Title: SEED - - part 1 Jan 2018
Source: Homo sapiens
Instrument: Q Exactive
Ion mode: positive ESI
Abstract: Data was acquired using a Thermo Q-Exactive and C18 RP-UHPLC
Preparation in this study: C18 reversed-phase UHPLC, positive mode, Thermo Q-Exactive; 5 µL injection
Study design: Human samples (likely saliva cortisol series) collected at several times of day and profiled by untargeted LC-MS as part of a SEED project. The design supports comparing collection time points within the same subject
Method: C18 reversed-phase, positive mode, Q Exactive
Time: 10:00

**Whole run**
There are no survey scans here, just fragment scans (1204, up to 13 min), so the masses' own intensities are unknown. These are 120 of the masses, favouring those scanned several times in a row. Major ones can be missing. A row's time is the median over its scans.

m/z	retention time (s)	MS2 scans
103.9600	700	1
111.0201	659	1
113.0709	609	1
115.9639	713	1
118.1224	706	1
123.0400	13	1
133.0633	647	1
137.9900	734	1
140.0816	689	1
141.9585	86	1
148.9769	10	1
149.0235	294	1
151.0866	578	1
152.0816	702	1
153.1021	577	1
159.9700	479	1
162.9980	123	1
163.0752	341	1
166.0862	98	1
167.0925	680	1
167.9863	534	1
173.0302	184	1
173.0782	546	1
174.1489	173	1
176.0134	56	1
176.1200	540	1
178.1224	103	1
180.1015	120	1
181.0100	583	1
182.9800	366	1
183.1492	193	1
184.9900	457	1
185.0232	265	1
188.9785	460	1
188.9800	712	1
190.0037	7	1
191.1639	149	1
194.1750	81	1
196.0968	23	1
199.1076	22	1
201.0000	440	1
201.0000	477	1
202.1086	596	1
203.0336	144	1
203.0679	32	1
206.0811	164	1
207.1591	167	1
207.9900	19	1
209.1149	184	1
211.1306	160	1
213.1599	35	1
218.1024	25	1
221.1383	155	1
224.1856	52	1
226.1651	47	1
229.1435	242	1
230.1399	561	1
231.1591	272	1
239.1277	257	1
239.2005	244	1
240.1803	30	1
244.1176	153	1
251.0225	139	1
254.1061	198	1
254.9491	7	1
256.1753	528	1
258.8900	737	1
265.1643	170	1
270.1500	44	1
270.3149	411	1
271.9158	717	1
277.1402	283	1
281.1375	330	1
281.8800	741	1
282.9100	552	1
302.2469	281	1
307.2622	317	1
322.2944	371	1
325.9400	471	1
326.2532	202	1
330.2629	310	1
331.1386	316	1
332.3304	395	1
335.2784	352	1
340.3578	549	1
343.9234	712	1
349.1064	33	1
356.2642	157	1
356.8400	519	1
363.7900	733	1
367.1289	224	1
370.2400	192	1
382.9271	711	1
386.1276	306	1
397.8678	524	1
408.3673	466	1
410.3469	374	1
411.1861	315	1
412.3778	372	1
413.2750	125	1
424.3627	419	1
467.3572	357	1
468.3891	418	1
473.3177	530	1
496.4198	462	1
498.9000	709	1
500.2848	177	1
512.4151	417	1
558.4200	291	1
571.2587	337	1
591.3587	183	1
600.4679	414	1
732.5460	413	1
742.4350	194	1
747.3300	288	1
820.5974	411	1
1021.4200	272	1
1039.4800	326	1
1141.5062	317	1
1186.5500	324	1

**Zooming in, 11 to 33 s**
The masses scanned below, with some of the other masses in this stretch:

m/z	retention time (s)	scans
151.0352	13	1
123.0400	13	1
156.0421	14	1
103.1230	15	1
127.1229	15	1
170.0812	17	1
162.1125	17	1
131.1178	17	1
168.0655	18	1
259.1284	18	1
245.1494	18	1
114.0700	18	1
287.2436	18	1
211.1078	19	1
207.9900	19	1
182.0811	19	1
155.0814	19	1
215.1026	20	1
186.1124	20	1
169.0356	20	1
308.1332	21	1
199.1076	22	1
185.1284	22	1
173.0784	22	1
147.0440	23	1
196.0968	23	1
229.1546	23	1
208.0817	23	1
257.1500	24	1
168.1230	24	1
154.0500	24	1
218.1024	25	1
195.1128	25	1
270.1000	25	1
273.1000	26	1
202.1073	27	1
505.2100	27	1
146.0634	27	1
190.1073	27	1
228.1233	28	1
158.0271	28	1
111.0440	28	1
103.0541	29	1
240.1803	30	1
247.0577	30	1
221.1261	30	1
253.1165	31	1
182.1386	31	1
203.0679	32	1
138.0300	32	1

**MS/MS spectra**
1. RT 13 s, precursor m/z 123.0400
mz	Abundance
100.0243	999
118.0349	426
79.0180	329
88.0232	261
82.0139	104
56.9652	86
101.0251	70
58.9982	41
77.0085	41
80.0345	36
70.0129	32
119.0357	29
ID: Reads as magnesium adduct ion (MgC4H7N2O+). This scan alone may not settle the call. (p = 0.85)

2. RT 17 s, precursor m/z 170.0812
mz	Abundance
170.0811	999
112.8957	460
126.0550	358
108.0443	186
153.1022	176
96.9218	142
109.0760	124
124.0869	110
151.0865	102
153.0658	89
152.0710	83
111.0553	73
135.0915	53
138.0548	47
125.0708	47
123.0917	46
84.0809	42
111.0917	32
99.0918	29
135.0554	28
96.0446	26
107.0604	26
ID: Composition C8H12NO3+; not identified further. This ion alone may not settle the call.

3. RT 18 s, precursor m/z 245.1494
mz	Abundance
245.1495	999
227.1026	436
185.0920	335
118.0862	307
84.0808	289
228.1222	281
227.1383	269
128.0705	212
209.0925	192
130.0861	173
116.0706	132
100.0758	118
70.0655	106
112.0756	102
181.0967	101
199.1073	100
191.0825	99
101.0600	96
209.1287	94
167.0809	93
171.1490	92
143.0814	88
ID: Likely formula C11H20N2O4 ([M+H]+, ion C11H21N2O4+). (p = 0.74).
Fragment ions:
- 70.0655 C4H8N+
- 84.0808 C5H10N+
- 100.0758 C5H10NO+
- 101.0600 C5H9O2+
- 112.0756 C6H10NO+
- 116.0706 C5H10NO2+
- 118.0862 C5H12NO2+
- 128.0705 C6H10NO2+
- 130.0861 C6H12NO2+
- 143.0814 C6H11N2O2+
- 167.0809 C8H11N2O2+
- 171.1490 C9H19N2O+ (C2H2O3 lost)
- 181.0967 C9H13N2O2+
- 185.0920 C8H13N2O3+ (C3H8O lost)
- 199.1073 C9H15N2O3+ (C2H6O lost)
- 209.1287 C11H17N2O2+ (2 H2O lost)
- 227.1383 C11H19N2O3+ (H2O lost)
- 228.1222 C11H18NO4+ (NH3 lost)
- 245.1495 C11H21N2O4+ (precursor)
Candidates for C11H20N2O4 [M+H]+, with the chance of each:
- CC(C)C(NC(=O)C(=O)CCCCN)C(=O)O (in silico): 0.06
- 6-amino-2-(4-oxopentanoylamino)hexanoic acid, CC(=O)CCC(=O)NC(CCCCN)C(=O)O: 0.04
- 2-amino-6-(4-oxopentanoylamino)hexanoic acid, CC(=O)CCC(=O)NCCCCC(N)C(=O)O: 0.04
- something else: 0.86

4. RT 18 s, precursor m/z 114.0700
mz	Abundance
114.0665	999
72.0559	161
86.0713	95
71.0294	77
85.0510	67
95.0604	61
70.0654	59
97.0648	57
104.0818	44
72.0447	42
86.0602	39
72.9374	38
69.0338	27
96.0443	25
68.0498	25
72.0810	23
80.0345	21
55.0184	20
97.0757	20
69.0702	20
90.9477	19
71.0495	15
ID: No confident formula. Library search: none.

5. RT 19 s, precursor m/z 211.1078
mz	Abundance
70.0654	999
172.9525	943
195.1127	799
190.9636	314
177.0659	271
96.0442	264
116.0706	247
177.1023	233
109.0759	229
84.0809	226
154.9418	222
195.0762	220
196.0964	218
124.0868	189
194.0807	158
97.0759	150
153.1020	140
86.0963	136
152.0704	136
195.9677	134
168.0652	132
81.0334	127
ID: Likely formula C10H14N2O3 ([M+H]+, ion C10H15N2O3+). (p = 0.77).
Fragment ions:
- 70.0654 C4H8N+
- 81.0334 C5H5O+
- 84.0809 C5H10N+
- 86.0963 C5H12N+
- 96.0442 C5H6NO+
- 97.0759 C5H9N2+
- 109.0759 C6H9N2+
- 116.0706 C5H10NO2+ (C5H5NO lost)
- 152.0704 C8H10NO2+ (C2H5NO lost)
- 153.1020 C8H13N2O+ (C2H2O2 lost)
- 168.0652 C8H10NO3+ (C2H5N lost)
- 177.0659 C9H9N2O2+
- 194.0807 C10H12NO3+ (NH3 lost)
- 195.0762 C9H11N2O3+ (CH4 lost)

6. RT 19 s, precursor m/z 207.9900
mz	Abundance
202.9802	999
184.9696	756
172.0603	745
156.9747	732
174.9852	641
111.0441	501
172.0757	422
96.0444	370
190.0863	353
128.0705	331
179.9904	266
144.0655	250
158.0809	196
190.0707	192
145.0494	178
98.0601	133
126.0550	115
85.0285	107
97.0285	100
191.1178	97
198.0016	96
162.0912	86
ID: Fragments with one fitting formula: 85.0285 C4H5O2+. No confident formula. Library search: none.

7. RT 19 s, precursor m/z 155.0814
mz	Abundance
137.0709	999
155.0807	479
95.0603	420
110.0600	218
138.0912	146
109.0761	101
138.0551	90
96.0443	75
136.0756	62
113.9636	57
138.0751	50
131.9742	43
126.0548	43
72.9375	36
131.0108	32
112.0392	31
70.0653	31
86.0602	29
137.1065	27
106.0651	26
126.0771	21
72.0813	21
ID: Composition C7H11N2O2+; not identified further. This scan alone may not settle the call. (p = 0.97).
Fragment ions:
- 95.0603 C5H7N2+ (C2H4O2 lost)
- 96.0443 C5H6NO+ (C2H5NO lost)
- 109.0761 C6H9N2+ (CH2O2 lost)
- 110.0600 C6H8NO+ (CH3NO lost)
- 126.0548 C6H8NO2+ (CH3N lost)
- 137.0709 C7H9N2O+ (H2O lost)
- 138.0551 C7H8NO2+ (NH3 lost)
- 155.0807 C7H11N2O2+ (precursor)

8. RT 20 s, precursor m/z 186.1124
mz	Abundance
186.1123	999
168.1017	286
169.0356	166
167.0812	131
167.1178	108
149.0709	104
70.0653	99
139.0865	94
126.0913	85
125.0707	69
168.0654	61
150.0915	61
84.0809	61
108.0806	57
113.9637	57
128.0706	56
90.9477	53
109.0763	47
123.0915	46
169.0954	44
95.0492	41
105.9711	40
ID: Likely formula C9H15NO3 ([M+H]+, ion C9H16NO3+).

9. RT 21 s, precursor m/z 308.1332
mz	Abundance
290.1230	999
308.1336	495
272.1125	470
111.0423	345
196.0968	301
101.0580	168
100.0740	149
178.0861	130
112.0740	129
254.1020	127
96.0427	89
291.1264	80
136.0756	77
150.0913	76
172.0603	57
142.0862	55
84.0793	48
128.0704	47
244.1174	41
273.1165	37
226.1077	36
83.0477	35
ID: Ion formula probably C12H22NO8+. This scan alone may not settle the call. (p = 0.77).
Fragment ions:
- 128.0704 C6H10NO2+
- 136.0756 C8H10NO+
- 142.0862 C7H12NO2+
- 150.0913 C9H12NO+
- 172.0603 C7H10NO4+
- 178.0861 C10H12NO2+
- 196.0968 C10H14NO3+
- 244.1174 C11H18NO5+ (CH2O2 + H2O lost)
- 254.1020 C12H16NO5+ (3 H2O lost)
- 272.1125 C12H18NO6+ (2 H2O lost)
- 290.1230 C12H20NO7+ (H2O lost)
- 308.1336 C12H22NO8+ (precursor)

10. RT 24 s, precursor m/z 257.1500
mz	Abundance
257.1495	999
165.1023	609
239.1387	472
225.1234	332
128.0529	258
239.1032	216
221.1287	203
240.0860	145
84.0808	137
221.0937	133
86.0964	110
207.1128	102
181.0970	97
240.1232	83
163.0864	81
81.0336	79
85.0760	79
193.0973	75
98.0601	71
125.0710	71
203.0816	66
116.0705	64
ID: Likely formula C12H20N2O4 ([M+H]+, ion C12H21N2O4+). This scan alone may not settle the call. (p = 0.71).
Fragment ions:
- 81.0336 C5H5O+
- 84.0808 C5H10N+
- 85.0760 C4H9N2+
- 86.0964 C5H12N+
- 98.0601 C5H8NO+
- 116.0705 C5H10NO2+
- 125.0710 C6H9N2O+
- 163.0864 C9H11N2O+
- 165.1023 C9H13N2O+ (C3H8O3 lost)
- 181.0970 C9H13N2O2+ (C3H8O2 lost)
- 193.0973 C10H13N2O2+
- 207.1128 C11H15N2O2+
- 221.1287 C12H17N2O2+ (2 H2O lost)
- 225.1234 C11H17N2O3+ (CH4O lost)
- 239.1387 C12H19N2O3+ (H2O lost)
- 240.1232 C12H18NO4+ (NH3 lost)
- 257.1495 C12H21N2O4+ (precursor)

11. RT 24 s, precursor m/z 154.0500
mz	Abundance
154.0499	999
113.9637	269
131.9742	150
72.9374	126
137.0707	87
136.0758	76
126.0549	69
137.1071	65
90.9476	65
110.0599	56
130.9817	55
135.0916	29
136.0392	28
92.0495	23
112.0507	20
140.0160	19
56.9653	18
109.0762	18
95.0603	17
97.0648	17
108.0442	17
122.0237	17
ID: Likely formula C7H7NO3 ([M+H]+, ion C7H8NO3+).

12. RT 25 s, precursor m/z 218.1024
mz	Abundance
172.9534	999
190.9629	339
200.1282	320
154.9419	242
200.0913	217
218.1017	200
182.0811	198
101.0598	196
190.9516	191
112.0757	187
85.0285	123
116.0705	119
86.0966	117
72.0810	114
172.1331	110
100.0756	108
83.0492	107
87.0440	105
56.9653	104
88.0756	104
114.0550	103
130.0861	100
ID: Ion formula probably C9H16NO5+.

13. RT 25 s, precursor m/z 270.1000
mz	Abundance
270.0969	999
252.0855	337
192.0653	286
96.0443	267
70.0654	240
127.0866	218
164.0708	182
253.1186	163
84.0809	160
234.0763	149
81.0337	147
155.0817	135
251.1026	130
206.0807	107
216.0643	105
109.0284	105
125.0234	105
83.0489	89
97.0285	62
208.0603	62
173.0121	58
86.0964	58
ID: Ion formula probably C12H16NO6+. (p = 0.60).
Fragment ions:
- 70.0654 C4H8N+
- 81.0337 C5H5O+
- 83.0489 C5H7O+
- 84.0809 C5H10N+
- 86.0964 C5H12N+
- 96.0443 C5H6NO+
- 97.0285 C5H5O2+
- 109.0284 C6H5O2+
- 125.0234 C6H5O3+
- 164.0708 C9H10NO2+
- 192.0653 C10H10NO3+ (C2H6O3 lost)
- 206.0807 C11H12NO3+ (CH2O2 + H2O lost)
- 208.0603 C10H10NO4+ (C2H6O2 lost)
- 234.0763 C12H12NO4+ (2 H2O lost)
- 270.0969 C12H16NO6+ (precursor)

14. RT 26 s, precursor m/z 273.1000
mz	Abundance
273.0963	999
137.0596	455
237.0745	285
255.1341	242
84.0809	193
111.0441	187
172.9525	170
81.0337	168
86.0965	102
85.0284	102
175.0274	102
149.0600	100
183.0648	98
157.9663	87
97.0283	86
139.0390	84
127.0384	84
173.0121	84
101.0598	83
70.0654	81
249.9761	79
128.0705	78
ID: Fragments with one fitting formula: 139.0390 C7H7O3+, 137.0596 C8H9O2+, 128.0705 C6H10NO2+, 111.0441 C6H7O2+, 101.0598 C5H9O2+, 97.0283 C5H5O2+, 86.0965 C5H12N+, 85.0284 C4H5O2+, 84.0809 C5H10N+, 81.0337 C5H5O+, 70.0654 C4H8N+. Possible markers: 86.0965 (leucine or isoleucine immonium), 84.0809 (lysine or pipecolate immonium), 70.0654 (proline immonium). No confident formula. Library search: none.

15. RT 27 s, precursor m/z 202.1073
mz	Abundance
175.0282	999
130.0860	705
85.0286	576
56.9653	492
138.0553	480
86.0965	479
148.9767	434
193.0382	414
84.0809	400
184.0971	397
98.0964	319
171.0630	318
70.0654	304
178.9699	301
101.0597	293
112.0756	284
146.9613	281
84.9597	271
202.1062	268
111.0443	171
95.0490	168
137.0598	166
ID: Likely formula C9H15NO4 ([M+H]+, ion C9H16NO4+). (p = 0.81).
Fragment ions:
- 70.0654 C4H8N+
- 84.0809 C5H10N+
- 85.0286 C4H5O2+
- 86.0965 C5H12N+
- 95.0490 C6H7O+
- 98.0964 C6H12N+
- 101.0597 C5H9O2+
- 111.0443 C6H7O2+ (C3H9NO2 lost)
- 112.0756 C6H10NO+ (C3H6O3 lost)
- 130.0860 C6H12NO2+ (C3H4O2 lost)
- 137.0598 C8H9O2+
- 138.0553 C7H8NO2+
- 184.0971 C9H14NO3+ (H2O lost)
- 202.1062 C9H16NO4+ (precursor)

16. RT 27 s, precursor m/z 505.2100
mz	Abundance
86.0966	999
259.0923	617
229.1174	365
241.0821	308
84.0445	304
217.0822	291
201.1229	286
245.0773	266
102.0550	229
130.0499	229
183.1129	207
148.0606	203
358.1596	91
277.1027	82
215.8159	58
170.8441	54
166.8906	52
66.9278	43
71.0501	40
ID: Fragments with one fitting formula: 148.0606 C5H10NO4+, 130.0499 C5H8NO3+, 102.0550 C4H8NO2+, 86.0966 C5H12N+, 84.0445 C4H6NO+. Possible markers: 86.0966 (leucine or isoleucine immonium), 84.0445 (glutamate or glutamine fragment). No confident formula. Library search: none.

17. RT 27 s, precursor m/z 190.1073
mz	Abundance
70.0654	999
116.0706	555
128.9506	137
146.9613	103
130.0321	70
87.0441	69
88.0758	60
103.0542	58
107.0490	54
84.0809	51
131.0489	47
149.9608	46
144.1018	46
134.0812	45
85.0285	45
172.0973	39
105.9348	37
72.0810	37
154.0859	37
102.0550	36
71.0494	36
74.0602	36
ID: Composition C8H16NO4+; not identified further. (p = 1.00). Likely class: Carboxylic acids and derivatives.
Fragment ions:
- 70.0654 C4H8N+
- 84.0809 C5H10N+
- 85.0285 C4H5O2+
- 87.0441 C4H7O2+
- 88.0758 C4H10NO+
- 107.0490 C7H7O+
- 116.0706 C5H10NO2+ (C3H6O2 lost)
- 134.0812 C5H12NO3+ (C3H4O lost)
- 144.1018 C7H14NO2+ (CH2O2 lost)

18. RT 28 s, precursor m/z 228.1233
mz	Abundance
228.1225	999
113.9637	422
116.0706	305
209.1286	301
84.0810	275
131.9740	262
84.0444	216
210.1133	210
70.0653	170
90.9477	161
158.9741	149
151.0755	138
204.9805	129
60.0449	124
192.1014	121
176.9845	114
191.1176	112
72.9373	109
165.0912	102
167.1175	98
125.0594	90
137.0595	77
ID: Ion formula probably C11H18NO4+. This scan alone may not settle the call.

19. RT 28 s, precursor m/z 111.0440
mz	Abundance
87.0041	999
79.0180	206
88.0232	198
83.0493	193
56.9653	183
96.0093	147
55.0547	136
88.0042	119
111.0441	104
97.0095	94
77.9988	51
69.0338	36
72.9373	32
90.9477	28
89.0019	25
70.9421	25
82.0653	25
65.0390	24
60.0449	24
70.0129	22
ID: Composition C6H7O2+; not identified further. This scan alone may not settle the call. Much of the strong signal is not assigned to this ion.

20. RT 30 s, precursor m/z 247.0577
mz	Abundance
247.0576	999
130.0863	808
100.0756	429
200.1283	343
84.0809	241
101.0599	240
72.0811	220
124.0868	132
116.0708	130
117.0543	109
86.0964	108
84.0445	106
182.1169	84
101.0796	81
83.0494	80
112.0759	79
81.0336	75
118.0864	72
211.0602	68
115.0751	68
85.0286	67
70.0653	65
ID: Fragments with one fitting formula: 130.0863 C6H12NO2+, 124.0868 C6H10N3+, 118.0864 C5H12NO2+, 117.0543 C5H9O3+, 116.0708 C5H10NO2+, 112.0759 C6H10NO+, 101.0599 C5H9O2+, 100.0756 C5H10NO+, 86.0964 C5H12N+, 85.0286 C4H5O2+, 84.0809 C5H10N+, 84.0445 C4H6NO+, 83.0494 C5H7O+, 81.0336 C5H5O+, 72.0811 C4H10N+, 70.0653 C4H8N+. Possible markers: 84.0809 (lysine or pipecolate immonium). No confident formula. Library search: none.

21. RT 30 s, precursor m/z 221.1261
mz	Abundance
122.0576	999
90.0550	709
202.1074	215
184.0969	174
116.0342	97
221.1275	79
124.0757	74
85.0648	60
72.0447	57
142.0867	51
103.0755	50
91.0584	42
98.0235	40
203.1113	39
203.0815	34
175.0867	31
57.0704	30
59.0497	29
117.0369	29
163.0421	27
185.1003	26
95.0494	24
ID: Composition C10H18N2NaO2+; not identified further. This ion alone may not settle the call. (p = 0.94).
Fragment ions:
- 72.0447 C3H6NO+
- 85.0648 C5H9O+
- 90.0550 C3H8NO2+
- 103.0755 C5H11O2+
- 122.0576 C5H9NNaO+ (C5H9NO lost)
- 124.0757 C7H10NO+ (C3H8NNaO lost)
- 142.0867 C7H12NO2+ (C3H6NNa lost)
- 221.1275 C10H18N2NaO2+ (precursor)

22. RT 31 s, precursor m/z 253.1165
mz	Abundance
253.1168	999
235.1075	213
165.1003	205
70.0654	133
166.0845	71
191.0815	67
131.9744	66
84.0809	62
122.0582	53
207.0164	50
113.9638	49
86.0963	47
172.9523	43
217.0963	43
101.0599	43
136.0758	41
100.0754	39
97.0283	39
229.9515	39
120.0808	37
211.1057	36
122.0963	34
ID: Precursor loses 2 H2O to 217.0963, C2H2O to 211.1057. Fragments with one fitting formula: 136.0758 C8H10NO+, 122.0963 C8H12N+, 120.0808 C8H10N+, 101.0599 C5H9O2+, 100.0754 C5H10NO+, 97.0283 C5H5O2+, 86.0963 C5H12N+, 84.0809 C5H10N+, 70.0654 C4H8N+. Possible markers: 136.0758 (tyrosine immonium), 120.0808 (phenylalanine immonium), 86.0963 (leucine or isoleucine immonium). No confident formula. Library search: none.

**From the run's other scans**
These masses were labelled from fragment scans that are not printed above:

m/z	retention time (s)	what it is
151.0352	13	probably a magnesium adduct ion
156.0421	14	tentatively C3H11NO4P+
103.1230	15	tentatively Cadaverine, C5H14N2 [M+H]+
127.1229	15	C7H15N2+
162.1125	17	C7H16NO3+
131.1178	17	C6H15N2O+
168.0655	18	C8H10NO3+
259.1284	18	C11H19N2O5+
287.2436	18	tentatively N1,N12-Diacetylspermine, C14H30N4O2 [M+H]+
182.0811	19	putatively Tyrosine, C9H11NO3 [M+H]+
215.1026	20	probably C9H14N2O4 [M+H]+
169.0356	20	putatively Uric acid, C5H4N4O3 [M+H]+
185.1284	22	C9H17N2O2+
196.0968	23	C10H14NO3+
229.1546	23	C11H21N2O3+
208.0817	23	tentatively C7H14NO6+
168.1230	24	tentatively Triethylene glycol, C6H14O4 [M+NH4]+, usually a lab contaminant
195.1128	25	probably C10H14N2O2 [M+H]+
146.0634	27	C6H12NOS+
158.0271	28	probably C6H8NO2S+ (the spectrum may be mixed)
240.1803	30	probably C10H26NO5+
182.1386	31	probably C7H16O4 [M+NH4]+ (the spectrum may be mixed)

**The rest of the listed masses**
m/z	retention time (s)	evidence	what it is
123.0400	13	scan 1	probably a magnesium adduct ion
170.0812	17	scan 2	probably C8H12NO3+
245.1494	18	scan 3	probably C11H20N2O4 [M+H]+
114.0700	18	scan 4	no label
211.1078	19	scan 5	probably C10H14N2O3 [M+H]+
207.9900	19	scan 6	no label
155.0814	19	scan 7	probably C7H11N2O2+
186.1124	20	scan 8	probably C9H15NO3 [M+H]+
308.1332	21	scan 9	tentatively C12H22NO8+
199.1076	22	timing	probably [M+NH4]+ of the molecule that gives 182.0811 (putatively Tyrosine)
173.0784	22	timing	probably [M+Na]+ of the molecule that gives 168.1230 (tentatively Triethylene glycol), usually a lab contaminant
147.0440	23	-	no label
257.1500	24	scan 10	probably C12H20N2O4 [M+H]+
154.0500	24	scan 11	probably C7H7NO3 [M+H]+
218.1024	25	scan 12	tentatively C9H16NO5+
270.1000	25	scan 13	tentatively C12H16NO6+
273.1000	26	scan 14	no label
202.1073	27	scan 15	probably C9H15NO4 [M+H]+
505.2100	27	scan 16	no label
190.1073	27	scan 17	C8H16NO4+
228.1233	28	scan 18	tentatively C11H18NO4+
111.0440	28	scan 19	probably C6H7O2+ (the spectrum may be mixed)
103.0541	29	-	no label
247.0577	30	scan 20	no label
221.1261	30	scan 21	probably C10H18N2NaO2+
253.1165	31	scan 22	no label
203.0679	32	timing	probably [M+K]+ of the molecule that gives 182.1386 (C7H16O4)
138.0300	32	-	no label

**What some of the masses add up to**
- At 19 s, 2 masses probably come from one molecule, putatively Tyrosine (C9H11NO3): 182.0811 [M+H]+ and 199.1076 [M+NH4]+.
- At 24 s, 2 masses probably come from one molecule, tentatively Triethylene glycol (C6H14O4), usually a lab contaminant: 168.1230 [M+NH4]+ and 173.0784 [M+Na]+.
- At 31 s, 2 masses probably come from one molecule, C7H16O4: 182.1386 [M+NH4]+ and 203.0679 [M+K]+.